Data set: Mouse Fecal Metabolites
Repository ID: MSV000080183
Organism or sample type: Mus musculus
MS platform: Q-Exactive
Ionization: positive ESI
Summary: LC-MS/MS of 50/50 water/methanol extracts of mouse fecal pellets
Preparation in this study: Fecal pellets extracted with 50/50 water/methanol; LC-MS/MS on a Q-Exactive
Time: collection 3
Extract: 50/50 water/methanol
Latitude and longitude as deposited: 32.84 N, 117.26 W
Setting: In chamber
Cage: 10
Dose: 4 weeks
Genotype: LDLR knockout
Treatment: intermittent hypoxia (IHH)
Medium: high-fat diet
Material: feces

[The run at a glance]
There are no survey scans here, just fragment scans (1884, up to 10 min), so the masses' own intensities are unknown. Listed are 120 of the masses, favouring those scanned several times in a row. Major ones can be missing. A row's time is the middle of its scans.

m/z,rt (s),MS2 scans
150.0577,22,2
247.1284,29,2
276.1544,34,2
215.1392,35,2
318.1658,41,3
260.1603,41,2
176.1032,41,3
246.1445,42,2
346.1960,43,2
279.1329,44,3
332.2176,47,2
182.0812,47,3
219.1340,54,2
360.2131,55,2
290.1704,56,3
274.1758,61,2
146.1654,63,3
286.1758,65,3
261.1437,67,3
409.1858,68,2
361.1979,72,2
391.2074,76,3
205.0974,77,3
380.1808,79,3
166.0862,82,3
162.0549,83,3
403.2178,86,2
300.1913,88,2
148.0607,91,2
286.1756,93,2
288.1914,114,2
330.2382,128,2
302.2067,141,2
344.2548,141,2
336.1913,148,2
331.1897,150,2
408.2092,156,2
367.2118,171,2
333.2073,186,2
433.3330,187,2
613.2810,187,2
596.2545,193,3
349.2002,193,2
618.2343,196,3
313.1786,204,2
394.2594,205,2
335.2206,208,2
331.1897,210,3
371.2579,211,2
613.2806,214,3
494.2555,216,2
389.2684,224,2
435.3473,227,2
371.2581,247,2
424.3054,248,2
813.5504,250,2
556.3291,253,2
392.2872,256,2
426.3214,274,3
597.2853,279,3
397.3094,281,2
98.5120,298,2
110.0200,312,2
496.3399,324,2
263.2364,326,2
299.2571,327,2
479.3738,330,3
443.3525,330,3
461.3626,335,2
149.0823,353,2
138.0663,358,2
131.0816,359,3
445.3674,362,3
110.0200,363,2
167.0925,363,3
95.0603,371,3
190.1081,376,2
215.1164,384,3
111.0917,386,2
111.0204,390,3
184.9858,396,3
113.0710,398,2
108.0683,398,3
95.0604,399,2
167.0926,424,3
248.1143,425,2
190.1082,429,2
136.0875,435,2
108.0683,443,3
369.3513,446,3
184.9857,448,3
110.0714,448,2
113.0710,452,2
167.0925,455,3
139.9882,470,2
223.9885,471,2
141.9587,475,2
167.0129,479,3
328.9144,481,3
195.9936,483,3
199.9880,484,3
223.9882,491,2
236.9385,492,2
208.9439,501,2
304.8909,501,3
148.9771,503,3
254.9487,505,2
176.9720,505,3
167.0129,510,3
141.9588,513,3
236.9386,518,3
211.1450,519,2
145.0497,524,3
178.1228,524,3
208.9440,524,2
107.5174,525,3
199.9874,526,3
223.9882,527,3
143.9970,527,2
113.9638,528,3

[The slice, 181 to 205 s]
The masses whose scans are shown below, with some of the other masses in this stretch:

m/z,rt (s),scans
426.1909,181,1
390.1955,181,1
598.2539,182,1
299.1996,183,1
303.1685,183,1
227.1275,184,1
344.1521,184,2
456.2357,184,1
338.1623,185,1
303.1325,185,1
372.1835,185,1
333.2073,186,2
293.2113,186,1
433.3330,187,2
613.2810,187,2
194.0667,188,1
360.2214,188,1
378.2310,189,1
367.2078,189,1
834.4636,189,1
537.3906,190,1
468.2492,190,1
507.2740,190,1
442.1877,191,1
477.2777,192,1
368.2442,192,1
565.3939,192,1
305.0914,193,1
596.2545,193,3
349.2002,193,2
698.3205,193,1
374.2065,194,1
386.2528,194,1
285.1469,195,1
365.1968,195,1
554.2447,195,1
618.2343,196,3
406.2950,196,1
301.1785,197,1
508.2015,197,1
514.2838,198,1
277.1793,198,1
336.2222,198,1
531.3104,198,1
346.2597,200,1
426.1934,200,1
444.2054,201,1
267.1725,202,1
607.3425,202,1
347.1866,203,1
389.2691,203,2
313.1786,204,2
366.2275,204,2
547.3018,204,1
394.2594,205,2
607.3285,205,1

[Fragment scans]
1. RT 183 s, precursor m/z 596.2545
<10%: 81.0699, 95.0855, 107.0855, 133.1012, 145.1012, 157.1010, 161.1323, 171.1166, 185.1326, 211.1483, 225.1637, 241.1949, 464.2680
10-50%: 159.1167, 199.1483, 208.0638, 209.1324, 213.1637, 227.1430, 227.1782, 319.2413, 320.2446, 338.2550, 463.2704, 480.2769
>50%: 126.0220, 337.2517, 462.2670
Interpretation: [M+H]+ of C26H45NO10S2; a weak lead is 3-Sulfocholyltaurine, CC(CCC(=O)NCCS(=O)(=O)O)C1CCC2C3C(O)CC4CC(OS(=O)(=O)O)CCC4(C)C3CC(O)C12C or something close to it. (p = 0.52).
Fragment ions:
  81.0699 C6H9+
  95.0855 C7H11+
  107.0855 C8H11+
  126.0220 C2H8NO3S+
  133.1012 C10H13+
  145.1012 C11H13+
  157.1010 C12H13+
  159.1167 C12H15+
  161.1323 C12H17+
  171.1166 C13H15+
  185.1326 C14H17+
  199.1483 C15H19+
  208.0638 C7H14NO4S+
  209.1324 C16H17+
  211.1483 C16H19+
  213.1637 C16H21+
  225.1637 C17H21+
  227.1430 C16H19O+
  227.1782 C17H23+
  241.1949 C18H25+
  319.2413 C24H31+
  337.2517 C24H33O+
  462.2670 C22H40NO9+ (C4H6OS2 lost)
Possible structures for C26H45NO10S2 [M+H]+ (probability):
  3-Sulfocholyltaurine, CC(CCC(=O)NCCS(=O)(=O)O)C1CCC2C3C(O)CC4CC(OS(=O)(=O)O)CCC4(C)C3CC(O)C12C, p=0.40
  CC(CCC(=O)NCCS(=O)(=O)O)C1CCC2C3C(OS(=O)(=O)O)CC4CC(O)CCC4(C)C3CC(O)C12C, p=0.13
  CC(CCC(=O)NCCS(=O)(=O)O)C1CCC2C3C(OS(=O)(=O)O)C(O)C4CC(O)CCC4(C)C3CCC12C, p=0.06
  something else, p=0.41

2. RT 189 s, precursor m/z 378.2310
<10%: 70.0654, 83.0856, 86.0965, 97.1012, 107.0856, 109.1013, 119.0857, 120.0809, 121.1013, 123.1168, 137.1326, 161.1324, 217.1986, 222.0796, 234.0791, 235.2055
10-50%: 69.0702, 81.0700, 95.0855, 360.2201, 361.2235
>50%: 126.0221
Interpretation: A weak lead: FA 16:1;O amide of taurine, C18H35NO5S, [M+H]+. (p = 0.68).
Fragment ions:
  69.0702 C5H9+
  70.0654 C4H8N+
  81.0700 C6H9+
  83.0856 C6H11+
  86.0965 C5H12N+
  95.0855 C7H11+
  97.1012 C7H13+
  107.0856 C8H11+
  109.1013 C8H13+
  119.0857 C9H11+
  120.0809 C8H10N+
  121.1013 C9H13+
  123.1168 C9H15+
  126.0221 C2H8NO3S+
  137.1326 C10H17+
  161.1324 C12H17+
  217.1986 C13H29S+ (C5H7NO5 lost)
  222.0796 C8H16NO4S+ (C10H20O lost)
  234.0791 C9H16NO4S+ (C9H20O lost)
  235.2055 C16H27O+
  360.2201 C18H34NO4S+ (H2O lost)

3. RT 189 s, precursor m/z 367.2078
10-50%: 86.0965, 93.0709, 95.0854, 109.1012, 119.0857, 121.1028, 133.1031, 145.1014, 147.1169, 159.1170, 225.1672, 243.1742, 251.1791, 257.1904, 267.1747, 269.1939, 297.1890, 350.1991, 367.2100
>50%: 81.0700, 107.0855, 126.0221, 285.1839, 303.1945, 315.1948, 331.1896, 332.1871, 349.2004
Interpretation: Small ions: 159.1170 C12H15+, 147.1169 C11H15+, 145.1014 C11H13+, 119.0857 C9H11+, 109.1012 C8H13+, 107.0855 C8H11+, 95.0854 C7H11+, 93.0709 C7H9+, 86.0965 C5H12N+, 81.0700 C6H9+. Possible markers: 86.0965 (leucine or isoleucine immonium).

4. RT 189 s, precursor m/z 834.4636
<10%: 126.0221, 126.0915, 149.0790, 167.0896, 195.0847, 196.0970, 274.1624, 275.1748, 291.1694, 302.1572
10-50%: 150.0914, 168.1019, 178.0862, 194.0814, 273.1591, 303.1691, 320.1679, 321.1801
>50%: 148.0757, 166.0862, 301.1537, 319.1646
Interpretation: Best ion formula, uncertain: C40H64N7O12+. This ion alone may not settle the call. (p = 0.53).
Fragment ions:
  126.0915 C7H12NO+
  148.0757 C9H10NO+
  150.0914 C9H12NO+
  166.0862 C9H12NO2+
  168.1019 C9H14NO2+
  178.0862 C10H12NO2+
  194.0814 C10H12NO3+
  196.0970 C10H14NO3+
  273.1591 C16H21N2O2+
  275.1748 C16H23N2O2+
  291.1694 C16H23N2O3+
  301.1537 C17H21N2O3+

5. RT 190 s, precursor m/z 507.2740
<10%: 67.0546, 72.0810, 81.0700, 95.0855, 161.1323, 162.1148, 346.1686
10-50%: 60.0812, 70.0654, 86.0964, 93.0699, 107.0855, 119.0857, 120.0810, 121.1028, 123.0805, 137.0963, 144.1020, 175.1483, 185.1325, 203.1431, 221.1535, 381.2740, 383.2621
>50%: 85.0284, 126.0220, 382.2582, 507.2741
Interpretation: Ion C23H43N2O8S+, likely [M+H]+ of C23H42N2O8S; structure open. (p = 0.78).
Fragment ions:
  60.0812 C3H10N+
  67.0546 C5H7+
  70.0654 C4H8N+
  72.0810 C4H10N+
  81.0700 C6H9+
  85.0284 C4H5O2+
  86.0964 C5H12N+
  93.0699 C7H9+
  95.0855 C7H11+
  107.0855 C8H11+
  119.0857 C9H11+
  120.0810 C8H10N+
  123.0805 C8H11O+
  126.0220 C2H8NO3S+
  137.0963 C9H13O+
  144.1020 C7H14NO2+
  161.1323 C12H17+
  162.1148 C10H14N2+•
  175.1483 C13H19+
  185.1325 C14H17+
  203.1431 C14H19O+
  221.1535 C14H21O2+
  346.1686 C16H28NO5S+ (C7H15NO3 lost)
  381.2740 C21H37N2O4+ (C2H6O4S lost)
  382.2582 C21H36NO5+ (C2H7NO3S lost)
  507.2741 precursor
Possible structures for C23H42N2O8S [M+H]+ (probability):
  C[N+](C)(C)CC(CC(=O)[O-])OC(=O)CCCCCCCC=CCCCC(=O)NCCS(=O)(=O)O (in silico), p=0.11
  something else, p=0.89

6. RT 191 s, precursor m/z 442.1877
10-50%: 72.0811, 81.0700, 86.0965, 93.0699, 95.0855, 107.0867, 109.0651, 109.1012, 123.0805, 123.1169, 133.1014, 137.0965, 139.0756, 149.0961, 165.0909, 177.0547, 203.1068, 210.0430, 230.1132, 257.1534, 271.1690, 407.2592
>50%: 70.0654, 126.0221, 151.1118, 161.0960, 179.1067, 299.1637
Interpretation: Small ions: 133.1014 C10H13+, 123.1169 C9H15+, 109.1012 C8H13+, 107.0867 C8H11+, 95.0855 C7H11+, 93.0699 C7H9+, 86.0965 C5H12N+, 81.0700 C6H9+, 72.0811 C4H10N+, 70.0654 C4H8N+. Possible markers: 86.0965 (leucine or isoleucine immonium), 70.0654 (proline immonium). Ranked ion formulas (unconfirmed): C21H32NO7S+, score 0.30.

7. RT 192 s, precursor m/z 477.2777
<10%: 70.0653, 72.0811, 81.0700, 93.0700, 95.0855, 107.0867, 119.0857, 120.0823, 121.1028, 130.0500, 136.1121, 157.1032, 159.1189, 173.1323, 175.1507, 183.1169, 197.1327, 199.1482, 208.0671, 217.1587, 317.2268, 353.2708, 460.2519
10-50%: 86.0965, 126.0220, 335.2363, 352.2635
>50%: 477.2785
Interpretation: Mass differences fit NH3 to 460.2519. Small ions: 173.1323 C13H17+, 136.1121 C9H14N+, 130.0500 C5H8NO3+, 119.0857 C9H11+, 107.0867 C8H11+, 95.0855 C7H11+, 93.0700 C7H9+, 86.0965 C5H12N+, 81.0700 C6H9+, 72.0811 C4H10N+, 70.0653 C4H8N+. Possible markers: 86.0965 (leucine or isoleucine immonium), 70.0653 (proline immonium). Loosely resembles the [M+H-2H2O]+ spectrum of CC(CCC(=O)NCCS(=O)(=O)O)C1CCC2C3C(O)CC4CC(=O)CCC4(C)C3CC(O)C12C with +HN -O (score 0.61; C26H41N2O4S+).

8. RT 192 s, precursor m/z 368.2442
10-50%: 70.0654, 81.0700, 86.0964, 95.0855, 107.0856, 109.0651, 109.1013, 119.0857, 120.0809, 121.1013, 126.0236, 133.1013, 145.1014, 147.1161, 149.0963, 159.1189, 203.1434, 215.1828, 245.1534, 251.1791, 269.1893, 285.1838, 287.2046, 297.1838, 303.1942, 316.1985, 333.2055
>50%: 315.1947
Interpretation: Best ion formula, uncertain: C20H34NO5+. This scan alone may not settle the call. (p = 0.76).
Fragment ions:
  81.0700 C6H9+
  95.0855 C7H11+
  107.0856 C8H11+
  109.0651 C7H9O+
  109.1013 C8H13+
  119.0857 C9H11+
  121.1013 C9H13+
  133.1013 C10H13+
  145.1014 C11H13+
  147.1161 C11H15+
  149.0963 C10H13O+
  203.1434 C14H19O+ (C6H15NO4 lost)
  251.1791 C19H23+
  269.1893 C19H25O+
  285.1838 C19H25O2+
  297.1838 C20H25O2+
  303.1942 C19H27O3+
  315.1947 C20H27O3+ (2 H2O + NH3 lost)
  333.2055 C20H29O4+ (H2O + NH3 lost)

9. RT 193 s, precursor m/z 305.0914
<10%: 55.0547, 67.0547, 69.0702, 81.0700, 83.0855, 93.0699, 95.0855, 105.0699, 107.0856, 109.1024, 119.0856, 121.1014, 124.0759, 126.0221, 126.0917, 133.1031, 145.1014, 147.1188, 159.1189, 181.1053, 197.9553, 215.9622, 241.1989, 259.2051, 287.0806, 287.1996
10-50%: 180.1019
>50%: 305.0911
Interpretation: Mass differences fit H2O to 287.0806. Small ions: 121.1014 C9H13+, 119.0856 C9H11+, 109.1024 C8H13+, 107.0856 C8H11+, 105.0699 C8H9+, 95.0855 C7H11+, 93.0699 C7H9+, 83.0855 C6H11+, 81.0700 C6H9+, 69.0702 C5H9+, 67.0547 C5H7+, 55.0547 C4H7+.

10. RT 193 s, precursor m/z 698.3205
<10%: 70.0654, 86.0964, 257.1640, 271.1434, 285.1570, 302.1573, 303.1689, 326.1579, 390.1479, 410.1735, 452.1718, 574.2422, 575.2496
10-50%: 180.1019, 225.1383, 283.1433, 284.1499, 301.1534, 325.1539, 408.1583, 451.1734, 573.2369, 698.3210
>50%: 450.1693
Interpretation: Ion C35H48N5O8S+, likely [M+H]+ of C35H47N5O8S; structure open. (p = 0.85).
Fragment ions:
  70.0654 C4H8N+
  86.0964 C5H12N+
  180.1019 C10H14NO2+
  257.1640 C16H21N2O+
  573.2369 C28H37N4O7S+ (C7H11NO lost)
  574.2422 C33H36NO8+
  698.3210 precursor

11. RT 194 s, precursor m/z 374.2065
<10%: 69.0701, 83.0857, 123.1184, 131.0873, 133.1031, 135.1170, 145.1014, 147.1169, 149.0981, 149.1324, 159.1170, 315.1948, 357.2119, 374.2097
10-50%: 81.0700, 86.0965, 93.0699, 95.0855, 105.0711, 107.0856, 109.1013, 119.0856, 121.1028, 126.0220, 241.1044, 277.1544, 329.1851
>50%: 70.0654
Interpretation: Ion C20H28N3O4+, likely [M+H]+ of C20H27N3O4; structure open. (p = 0.71).
Fragment ions:
  69.0701 C5H9+
  70.0654 C4H8N+
  81.0700 C6H9+
  83.0857 C6H11+
  86.0965 C5H12N+
  93.0699 C7H9+
  95.0855 C7H11+
  105.0711 C8H9+
  107.0856 C8H11+
  109.1013 C8H13+
  119.0856 C9H11+
  135.1170 C10H15+
  145.1014 C11H13+
  147.1169 C11H15+
  149.1324 C11H17+
  159.1170 C12H15+
  241.1044 C10H15N3O4+•
  277.1544 C15H21N2O3+ (C5H7NO lost)
  329.1851 C19H25N2O3+ (CH3NO lost)
  374.2097 precursor

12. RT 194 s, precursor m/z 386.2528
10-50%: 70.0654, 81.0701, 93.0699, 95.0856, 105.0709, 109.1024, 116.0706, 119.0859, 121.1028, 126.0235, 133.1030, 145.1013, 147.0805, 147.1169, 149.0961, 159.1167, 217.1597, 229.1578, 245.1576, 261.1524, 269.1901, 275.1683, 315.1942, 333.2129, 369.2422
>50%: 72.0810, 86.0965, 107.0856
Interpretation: Best ion formula, uncertain: C20H36NO6+. (p = 0.76).
Fragment ions:
  81.0701 C6H9+
  93.0699 C7H9+
  95.0856 C7H11+
  105.0709 C8H9+
  107.0856 C8H11+
  109.1024 C8H13+
  119.0859 C9H11+
  145.1013 C11H13+
  147.0805 C10H11O+
  147.1169 C11H15+
  149.0961 C10H13O+
  159.1167 C12H15+
  269.1901 C19H25O+
  315.1942 C20H27O3+

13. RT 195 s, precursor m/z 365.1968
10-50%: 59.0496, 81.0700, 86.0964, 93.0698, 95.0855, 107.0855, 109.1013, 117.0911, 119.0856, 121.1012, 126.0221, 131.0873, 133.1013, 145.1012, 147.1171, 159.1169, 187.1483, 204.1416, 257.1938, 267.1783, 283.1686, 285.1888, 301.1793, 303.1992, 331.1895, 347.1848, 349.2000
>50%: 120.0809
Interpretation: Mass differences fit H2O to 347.1848, CH2O2 + H2O to 301.1793. Small ions: 159.1169 C12H15+, 147.1171 C11H15+, 145.1012 C11H13+, 133.1013 C10H13+, 121.1012 C9H13+, 120.0809 C8H10N+, 119.0856 C9H11+, 109.1013 C8H13+, 107.0855 C8H11+, 95.0855 C7H11+, 93.0698 C7H9+, 86.0964 C5H12N+, 81.0700 C6H9+, 59.0496 C3H7O+. Possible markers: 120.0809 (phenylalanine immonium), 86.0964 (leucine or isoleucine immonium). Ranked ion formulas (unconfirmed): C21H25N4O2+, score 0.46.

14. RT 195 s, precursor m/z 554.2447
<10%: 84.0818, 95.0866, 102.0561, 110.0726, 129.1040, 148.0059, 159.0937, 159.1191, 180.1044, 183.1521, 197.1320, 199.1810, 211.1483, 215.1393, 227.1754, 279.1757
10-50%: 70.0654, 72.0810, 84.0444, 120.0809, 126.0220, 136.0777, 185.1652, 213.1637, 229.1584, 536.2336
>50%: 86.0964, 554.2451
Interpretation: Mass differences fit H2O to 536.2336. Small ions: 120.0809 C8H10N+, 102.0561 C4H8NO2+, 95.0866 C7H11+, 86.0964 C5H12N+, 84.0818 C5H10N+, 84.0444 C4H6NO+, 72.0810 C4H10N+, 70.0654 C4H8N+. Possible markers: 120.0809 (phenylalanine immonium), 86.0964 (leucine or isoleucine immonium), 70.0654 (proline immonium).

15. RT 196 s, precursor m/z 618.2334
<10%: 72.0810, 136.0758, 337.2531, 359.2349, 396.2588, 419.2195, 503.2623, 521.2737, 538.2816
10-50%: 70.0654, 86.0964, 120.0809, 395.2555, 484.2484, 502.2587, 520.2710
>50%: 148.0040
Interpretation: This mass peaks at the same time as that of scan 1, and the two masses fit one molecule, C26H45NO10S2, as [M+H]+ there and [M+Na]+ here. [M+Na]+ of C26H45NO10S2; a weak lead is 3-Sulfocholyltaurine, CC(CCC(=O)NCCS(=O)(=O)O)C1CCC2C3C(O)CC4CC(OS(=O)(=O)O)CCC4(C)C3CC(O)C12C or something close to it. (p = 0.51).
Fragment ions:
  70.0654 C4H8N+
  72.0810 C4H10N+
  86.0964 C5H12N+
  120.0809 C8H10N+
  136.0758 C8H10NO+
  520.2710 C26H43NNaO6S+ (H2O4S lost)
  538.2816 C26H45NNaO7S+ (SO3 lost)
Possible structures for C26H45NO10S2 [M+Na]+ (probability):
  3-Sulfocholyltaurine, CC(CCC(=O)NCCS(=O)(=O)O)C1CCC2C3C(O)CC4CC(OS(=O)(=O)O)CCC4(C)C3CC(O)C12C, p=0.13
  CC(CCC(=O)NCCS(=O)(=O)O)C1CCC2C3C(OS(=O)(=O)O)CC4CC(O)CCC4(C)C3CC(O)C12C, p=0.09
  CC(CCC(=O)NCCS(=O)(=O)O)C1CCC2C3C(OS(=O)(=O)O)C(O)C4CC(O)CCC4(C)C3CCC12C, p=0.07
  something else, p=0.71

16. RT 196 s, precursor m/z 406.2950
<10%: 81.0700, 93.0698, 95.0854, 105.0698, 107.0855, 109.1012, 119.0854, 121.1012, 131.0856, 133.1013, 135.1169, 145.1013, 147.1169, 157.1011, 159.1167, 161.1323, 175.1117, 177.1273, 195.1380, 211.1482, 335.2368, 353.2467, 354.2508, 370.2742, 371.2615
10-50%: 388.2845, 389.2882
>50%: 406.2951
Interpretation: Ion C24H40NO4+, likely [M+H]+ of C24H39NO4; structure open. (p = 0.78).
Fragment ions:
  81.0700 C6H9+
  93.0698 C7H9+
  95.0854 C7H11+
  105.0698 C8H9+
  107.0855 C8H11+
  109.1012 C8H13+
  119.0854 C9H11+
  121.1012 C9H13+
  131.0856 C10H11+
  133.1013 C10H13+
  135.1169 C10H15+
  145.1013 C11H13+
  147.1169 C11H15+
  157.1011 C12H13+
  159.1167 C12H15+
  161.1323 C12H17+
  175.1117 C12H15O+
  177.1273 C12H17O+
  195.1380 C12H19O2+
  211.1482 C16H19+
  335.2368 C24H31O+
  353.2467 C24H33O2+ (2 H2O + NH3 lost)
  370.2742 C24H36NO2+ (2 H2O lost)
  388.2845 C24H38NO3+ (H2O lost)
  406.2951 precursor
Possible structures for C24H39NO4 [M+H]+ (probability):
  CC(CCC(=O)O)C1CCC2C3C(=NO)CC4CC(O)CCC4(C)C3CCC12C, p=0.13
  CC(CCC(=O)O)C1CCC2C3NC(=O)CC4CC(O)CCC4(C)C3CCC12C, p=0.10
  CC(CCC(=O)O)C1CCC2C3CCC4CC(O)CCC4(C)C3CC(=O)NC12C, p=0.06
  CC(CCC(=O)O)C1CCC2C3C(N)C(=O)C4CC(O)CCC4(C)C3CCC12C (in silico), p=0.06
  CC(CCC(=O)O)C1CCC2C1(C)CCC1C3(C)CCC(O)CC3CC(=O)C12N, p=0.04
  something else, p=0.61

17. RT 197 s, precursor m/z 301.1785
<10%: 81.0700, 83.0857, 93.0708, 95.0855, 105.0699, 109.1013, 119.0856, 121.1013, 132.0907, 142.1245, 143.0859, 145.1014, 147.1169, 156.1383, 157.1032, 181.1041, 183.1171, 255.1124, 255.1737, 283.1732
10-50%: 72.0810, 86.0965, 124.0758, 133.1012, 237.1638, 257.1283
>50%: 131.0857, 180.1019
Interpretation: Mass differences fit CH2O2 + H2O to 237.1638. Small ions: 147.1169 C11H15+, 145.1014 C11H13+, 133.1012 C10H13+, 131.0857 C10H11+, 119.0856 C9H11+, 95.0855 C7H11+, 93.0708 C7H9+, 86.0965 C5H12N+, 81.0700 C6H9+, 72.0810 C4H10N+.

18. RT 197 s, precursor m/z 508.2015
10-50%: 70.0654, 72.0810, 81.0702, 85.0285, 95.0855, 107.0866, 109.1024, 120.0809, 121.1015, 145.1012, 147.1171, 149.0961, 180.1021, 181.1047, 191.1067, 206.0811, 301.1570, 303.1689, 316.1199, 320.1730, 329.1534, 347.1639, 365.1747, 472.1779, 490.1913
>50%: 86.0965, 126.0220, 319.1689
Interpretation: Best ion formula, uncertain: C25H34NO8S+. (p = 0.76).
Fragment ions:
  70.0654 C4H8N+
  72.0810 C4H10N+
  81.0702 C6H9+
  85.0285 C4H5O2+
  86.0965 C5H12N+
  95.0855 C7H11+
  107.0866 C8H11+
  109.1024 C8H13+
  120.0809 C8H10N+
  121.1015 C9H13+
  126.0220 C2H8NO3S+
  145.1012 C11H13+
  147.1171 C11H15+
  149.0961 C10H13O+
  180.1021 C10H14NO2+
  181.1047 C11H17S+
  191.1067 C12H15O2+
  206.0811 C11H12NO3+
  301.1570 C22H21O+
  319.1689 C22H23O2+
  329.1534 C23H21O2+
  347.1639 C23H23O3+
  365.1747 C23H25O4+
  472.1779 C25H30NO6S+ (2 H2O lost)
  490.1913 C25H32NO7S+ (H2O lost)

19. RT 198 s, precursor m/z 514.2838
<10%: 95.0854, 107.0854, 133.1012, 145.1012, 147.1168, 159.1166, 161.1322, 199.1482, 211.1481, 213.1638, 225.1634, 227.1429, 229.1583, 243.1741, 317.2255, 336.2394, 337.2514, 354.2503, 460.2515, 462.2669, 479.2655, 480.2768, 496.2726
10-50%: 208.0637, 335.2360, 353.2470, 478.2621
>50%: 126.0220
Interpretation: [M+H]+ of C26H43NO7S; best candidate, uncertain: 7-oxo-taurodeoxycholate, CC(CCC(=O)NCCS(=O)(=O)O)C1CCC2C3C(=O)CC4CC(O)CCC4(C)C3CC(O)C12C. (p = 0.50). Class: Steroids and steroid derivatives.
Fragment ions:
  95.0854 C7H11+
  107.0854 C8H11+
  126.0220 C2H8NO3S+
  133.1012 C10H13+
  145.1012 C11H13+
  147.1168 C11H15+
  159.1166 C12H15+
  161.1322 C12H17+
  199.1482 C15H19+
  208.0637 C7H14NO4S+
  211.1481 C16H19+
  213.1638 C16H21+
  225.1634 C17H21+
  227.1429 C16H19O+
  229.1583 C16H21O+
  243.1741 C17H23O+
  317.2255 C24H29+
  335.2360 C24H31O+
  337.2514 C24H33O+
  353.2470 C24H33O2+
  460.2515 C26H38NO4S+ (3 H2O lost)
  478.2621 C26H40NO5S+ (2 H2O lost)
  496.2726 C26H42NO6S+ (H2O lost)
Possible structures for C26H43NO7S [M+H]+ (probability):
  7-oxo-taurodeoxycholate, CC(CCC(=O)NCCS(=O)(=O)O)C1CCC2C3C(=O)CC4CC(O)CCC4(C)C3CC(O)C12C, p=0.50
  something else, p=0.50

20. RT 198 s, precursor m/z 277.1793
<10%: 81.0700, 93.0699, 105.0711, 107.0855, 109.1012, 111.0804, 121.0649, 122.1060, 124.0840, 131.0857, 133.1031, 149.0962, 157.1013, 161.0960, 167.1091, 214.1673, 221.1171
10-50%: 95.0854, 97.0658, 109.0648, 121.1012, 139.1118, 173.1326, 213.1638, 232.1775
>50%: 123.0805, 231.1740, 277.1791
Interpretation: [M+H]+ of C17H24O3; best candidate, uncertain: 13-Keto-8(14)-Podocarpen-18-oic acid, CC1(C(=O)O)CCCC2(C)C3CCC(=O)C=C3CCC12. (p = 0.61).
Fragment ions:
  81.0700 C6H9+ (C11H16O3 lost)
  93.0699 C7H9+ (C10H16O3 lost)
  95.0854 C7H11+ (C10H14O3 lost)
  97.0658 C6H9O+ (C11H16O2 lost)
  105.0711 C8H9+ (C9H16O3 lost)
  107.0855 C8H11+ (C9H14O3 lost)
  109.0648 C7H9O+ (C10H16O2 lost)
  109.1012 C8H13+ (C9H12O3 lost)
  111.0804 C7H11O+ (C10H14O2 lost)
  121.0649 C8H9O+ (C9H16O2 lost)
  121.1012 C9H13+ (C8H12O3 lost)
  123.0805 C8H11O+ (C9H14O2 lost)
  131.0857 C10H11+ (C7H14O3 lost)
  139.1118 C9H15O+ (C8H10O2 lost)
  149.0962 C10H13O+ (C7H12O2 lost)
  157.1013 C12H13+ (C5H12O3 lost)
  161.0960 C11H13O+ (C6H12O2 lost)
  173.1326 C13H17+ (C4H8O3 lost)
  213.1638 C16H21+ (CH2O2 + H2O lost)
  221.1171 C13H17O3+ (C4H8 lost)
  231.1740 C16H23O+ (CH2O2 lost)
  277.1791 precursor
Possible structures for C17H24O3 [M+H]+ (probability):
  13-Keto-8(14)-Podocarpen-18-oic acid, CC1(C(=O)O)CCCC2(C)C3CCC(=O)C=C3CCC12, p=0.61
  CC1(C(=O)O)CCC2C(CCC3=CC(=O)CCC32C)C1, p=0.04
  CC(C)=C1CC(C)(C(=O)O)C23CCCC12CC(=O)CC3, p=0.03
  something else, p=0.32

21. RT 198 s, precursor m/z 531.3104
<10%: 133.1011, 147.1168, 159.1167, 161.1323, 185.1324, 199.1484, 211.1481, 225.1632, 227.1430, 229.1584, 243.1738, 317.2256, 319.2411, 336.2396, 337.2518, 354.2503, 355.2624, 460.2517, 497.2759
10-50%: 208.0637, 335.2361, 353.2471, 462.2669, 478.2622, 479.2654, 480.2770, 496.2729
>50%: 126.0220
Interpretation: Appears at about the same time as scan 19, and the two masses fit one molecule, C26H43NO7S, as [M+H]+ there and [M+NH4]+ here. So this ion is probably C26H47N2O7S+.
Fragment ions:
  126.0220 C2H8NO3S+
  133.1011 C10H13+
  147.1168 C11H15+
  159.1167 C12H15+
  161.1323 C12H17+
  185.1324 C14H17+
  199.1484 C15H19+
  208.0637 C7H14NO4S+
  211.1481 C16H19+
  225.1632 C17H21+
  227.1430 C16H19O+
  229.1584 C16H21O+
  243.1738 C17H23O+
  355.2624 C24H35O2+
  460.2517 C26H38NO4S+
  478.2622 C26H40NO5S+ (2 H2O + NH3 lost)
  496.2729 C26H42NO6S+ (H2O + NH3 lost)
Possible structures for C26H43NO7S [M+NH4]+ (probability):
  CC(CCC(=O)NCCS(=O)(=O)O)C1CCC2C3C(=O)C(O)C4CC(O)CCC4(C)C3CCC12C (in silico), p=0.14
  something else, p=0.86

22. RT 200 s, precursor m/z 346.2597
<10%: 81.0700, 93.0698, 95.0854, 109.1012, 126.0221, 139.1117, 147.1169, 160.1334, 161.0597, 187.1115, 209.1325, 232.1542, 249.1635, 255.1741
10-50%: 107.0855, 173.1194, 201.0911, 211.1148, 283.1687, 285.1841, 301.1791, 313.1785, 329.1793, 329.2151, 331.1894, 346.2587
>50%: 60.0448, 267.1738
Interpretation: Best ion formula, uncertain: C18H36NO5+. This scan alone may not settle the call. Much of the strong signal is not assigned to this ion.

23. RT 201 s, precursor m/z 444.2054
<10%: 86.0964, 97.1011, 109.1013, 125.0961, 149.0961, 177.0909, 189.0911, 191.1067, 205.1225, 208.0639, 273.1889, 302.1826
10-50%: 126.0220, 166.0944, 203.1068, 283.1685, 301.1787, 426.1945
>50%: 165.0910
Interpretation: Mass differences fit H2O to 426.1945. Small ions: 97.1011 C7H13+, 86.0964 C5H12N+.

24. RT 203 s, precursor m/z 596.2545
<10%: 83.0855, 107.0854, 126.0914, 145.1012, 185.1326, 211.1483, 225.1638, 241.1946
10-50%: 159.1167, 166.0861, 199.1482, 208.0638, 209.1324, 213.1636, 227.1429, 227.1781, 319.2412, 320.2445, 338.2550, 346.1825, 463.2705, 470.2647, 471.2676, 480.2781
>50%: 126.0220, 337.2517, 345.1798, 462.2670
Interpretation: Best ion formula, uncertain: C26H46NO10S2+. (p = 0.52).
Fragment ions:
  83.0855 C6H11+
  107.0854 C8H11+
  126.0220 C2H8NO3S+
  126.0914 C7H12NO+
  145.1012 C11H13+
  159.1167 C12H15+
  166.0861 C9H12NO2+
  185.1326 C14H17+
  199.1482 C15H19+
  208.0638 C7H14NO4S+
  209.1324 C16H17+
  211.1483 C16H19+
  213.1636 C16H21+
  225.1638 C17H21+
  227.1429 C16H19O+
  227.1781 C17H23+
  241.1946 C18H25+
  319.2412 C24H31+
  337.2517 C24H33O+
  462.2670 C22H40NO9+ (C4H6OS2 lost)
Possible structures for C26H45NO10S2 [M+H]+ (probability):
  3-Sulfocholyltaurine, CC(CCC(=O)NCCS(=O)(=O)O)C1CCC2C3C(O)CC4CC(OS(=O)(=O)O)CCC4(C)C3CC(O)C12C, p=0.35
  something else, p=0.65

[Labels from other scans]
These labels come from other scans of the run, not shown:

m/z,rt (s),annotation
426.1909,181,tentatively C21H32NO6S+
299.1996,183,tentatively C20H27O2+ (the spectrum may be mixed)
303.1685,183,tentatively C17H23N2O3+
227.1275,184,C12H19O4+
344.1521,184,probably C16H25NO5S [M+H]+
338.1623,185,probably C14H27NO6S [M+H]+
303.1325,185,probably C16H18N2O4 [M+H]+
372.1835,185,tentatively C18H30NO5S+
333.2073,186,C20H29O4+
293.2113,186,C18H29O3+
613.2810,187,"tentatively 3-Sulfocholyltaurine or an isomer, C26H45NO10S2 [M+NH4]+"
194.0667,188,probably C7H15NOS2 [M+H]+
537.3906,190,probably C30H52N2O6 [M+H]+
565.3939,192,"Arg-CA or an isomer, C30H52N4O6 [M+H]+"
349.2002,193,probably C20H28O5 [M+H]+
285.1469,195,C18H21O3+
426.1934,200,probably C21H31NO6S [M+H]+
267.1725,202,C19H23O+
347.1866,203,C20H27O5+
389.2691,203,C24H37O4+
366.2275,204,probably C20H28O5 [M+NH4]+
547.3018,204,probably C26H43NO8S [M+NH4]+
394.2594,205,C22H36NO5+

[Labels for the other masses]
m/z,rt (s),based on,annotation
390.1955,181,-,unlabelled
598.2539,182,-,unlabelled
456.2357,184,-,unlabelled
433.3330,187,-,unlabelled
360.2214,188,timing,probably [M+H-H2O]+ of the molecule that gives 378.2310 (tentatively FA 16:1;O amide of taurine)
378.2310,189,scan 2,"tentatively FA 16:1;O amide of taurine, C18H35NO5S [M+H]+"
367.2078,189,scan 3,unlabelled
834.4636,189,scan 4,tentatively C40H64N7O12+
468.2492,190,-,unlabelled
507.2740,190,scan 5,probably C23H42N2O8S [M+H]+
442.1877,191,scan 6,unlabelled
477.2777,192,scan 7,unlabelled
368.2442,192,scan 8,tentatively C20H34NO5+
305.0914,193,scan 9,unlabelled
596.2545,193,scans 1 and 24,"tentatively 3-Sulfocholyltaurine or an isomer, C26H45NO10S2 [M+H]+"
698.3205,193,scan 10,probably C35H47N5O8S [M+H]+
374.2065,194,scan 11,probably C20H27N3O4 [M+H]+
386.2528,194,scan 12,tentatively C20H36NO6+
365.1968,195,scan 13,unlabelled
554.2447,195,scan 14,unlabelled
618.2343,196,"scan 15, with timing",probably [M+Na]+ of the molecule that gives 596.2545 (tentatively 3-Sulfocholyltaurine or an isomer)
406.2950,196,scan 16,probably C24H39NO4 [M+H]+
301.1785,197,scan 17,unlabelled
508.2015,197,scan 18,tentatively C25H34NO8S+
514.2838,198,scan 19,"tentatively 7-oxo-taurodeoxycholate, C26H43NO7S [M+H]+"
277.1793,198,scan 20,"tentatively 13-Keto-8(14)-Podocarpen-18-oic acid, C17H24O3 [M+H]+"
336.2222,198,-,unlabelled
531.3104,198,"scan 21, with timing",probably [M+NH4]+ of the molecule that gives 514.2838 (tentatively 7-oxo-taurodeoxycholate)
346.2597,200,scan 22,tentatively C18H36NO5+ (the spectrum may be mixed)
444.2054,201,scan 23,unlabelled
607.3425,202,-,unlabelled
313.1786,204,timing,probably [M+H-2H2O]+ of the molecule that gives 366.2275 (C20H28O5)
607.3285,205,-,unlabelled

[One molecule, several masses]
- At 189 s, 2 masses probably come from one molecule, tentatively FA 16:1;O amide of taurine (C18H35NO5S): 378.2310 [M+H]+ and 360.2214 [M+H-H2O]+.
- At 193 s, 2 masses probably come from one molecule, tentatively 3-Sulfocholyltaurine or an isomer (C26H45NO10S2): 596.2545 [M+H]+ and 618.2343 [M+Na]+.
- At 198 s, 2 masses probably come from one molecule, tentatively 7-oxo-taurodeoxycholate (C26H43NO7S): 514.2838 [M+H]+ and 531.3104 [M+NH4]+.
- At 204 s, 2 masses probably come from one molecule, C20H28O5: 366.2275 [M+NH4]+ and 313.1786 [M+H-2H2O]+.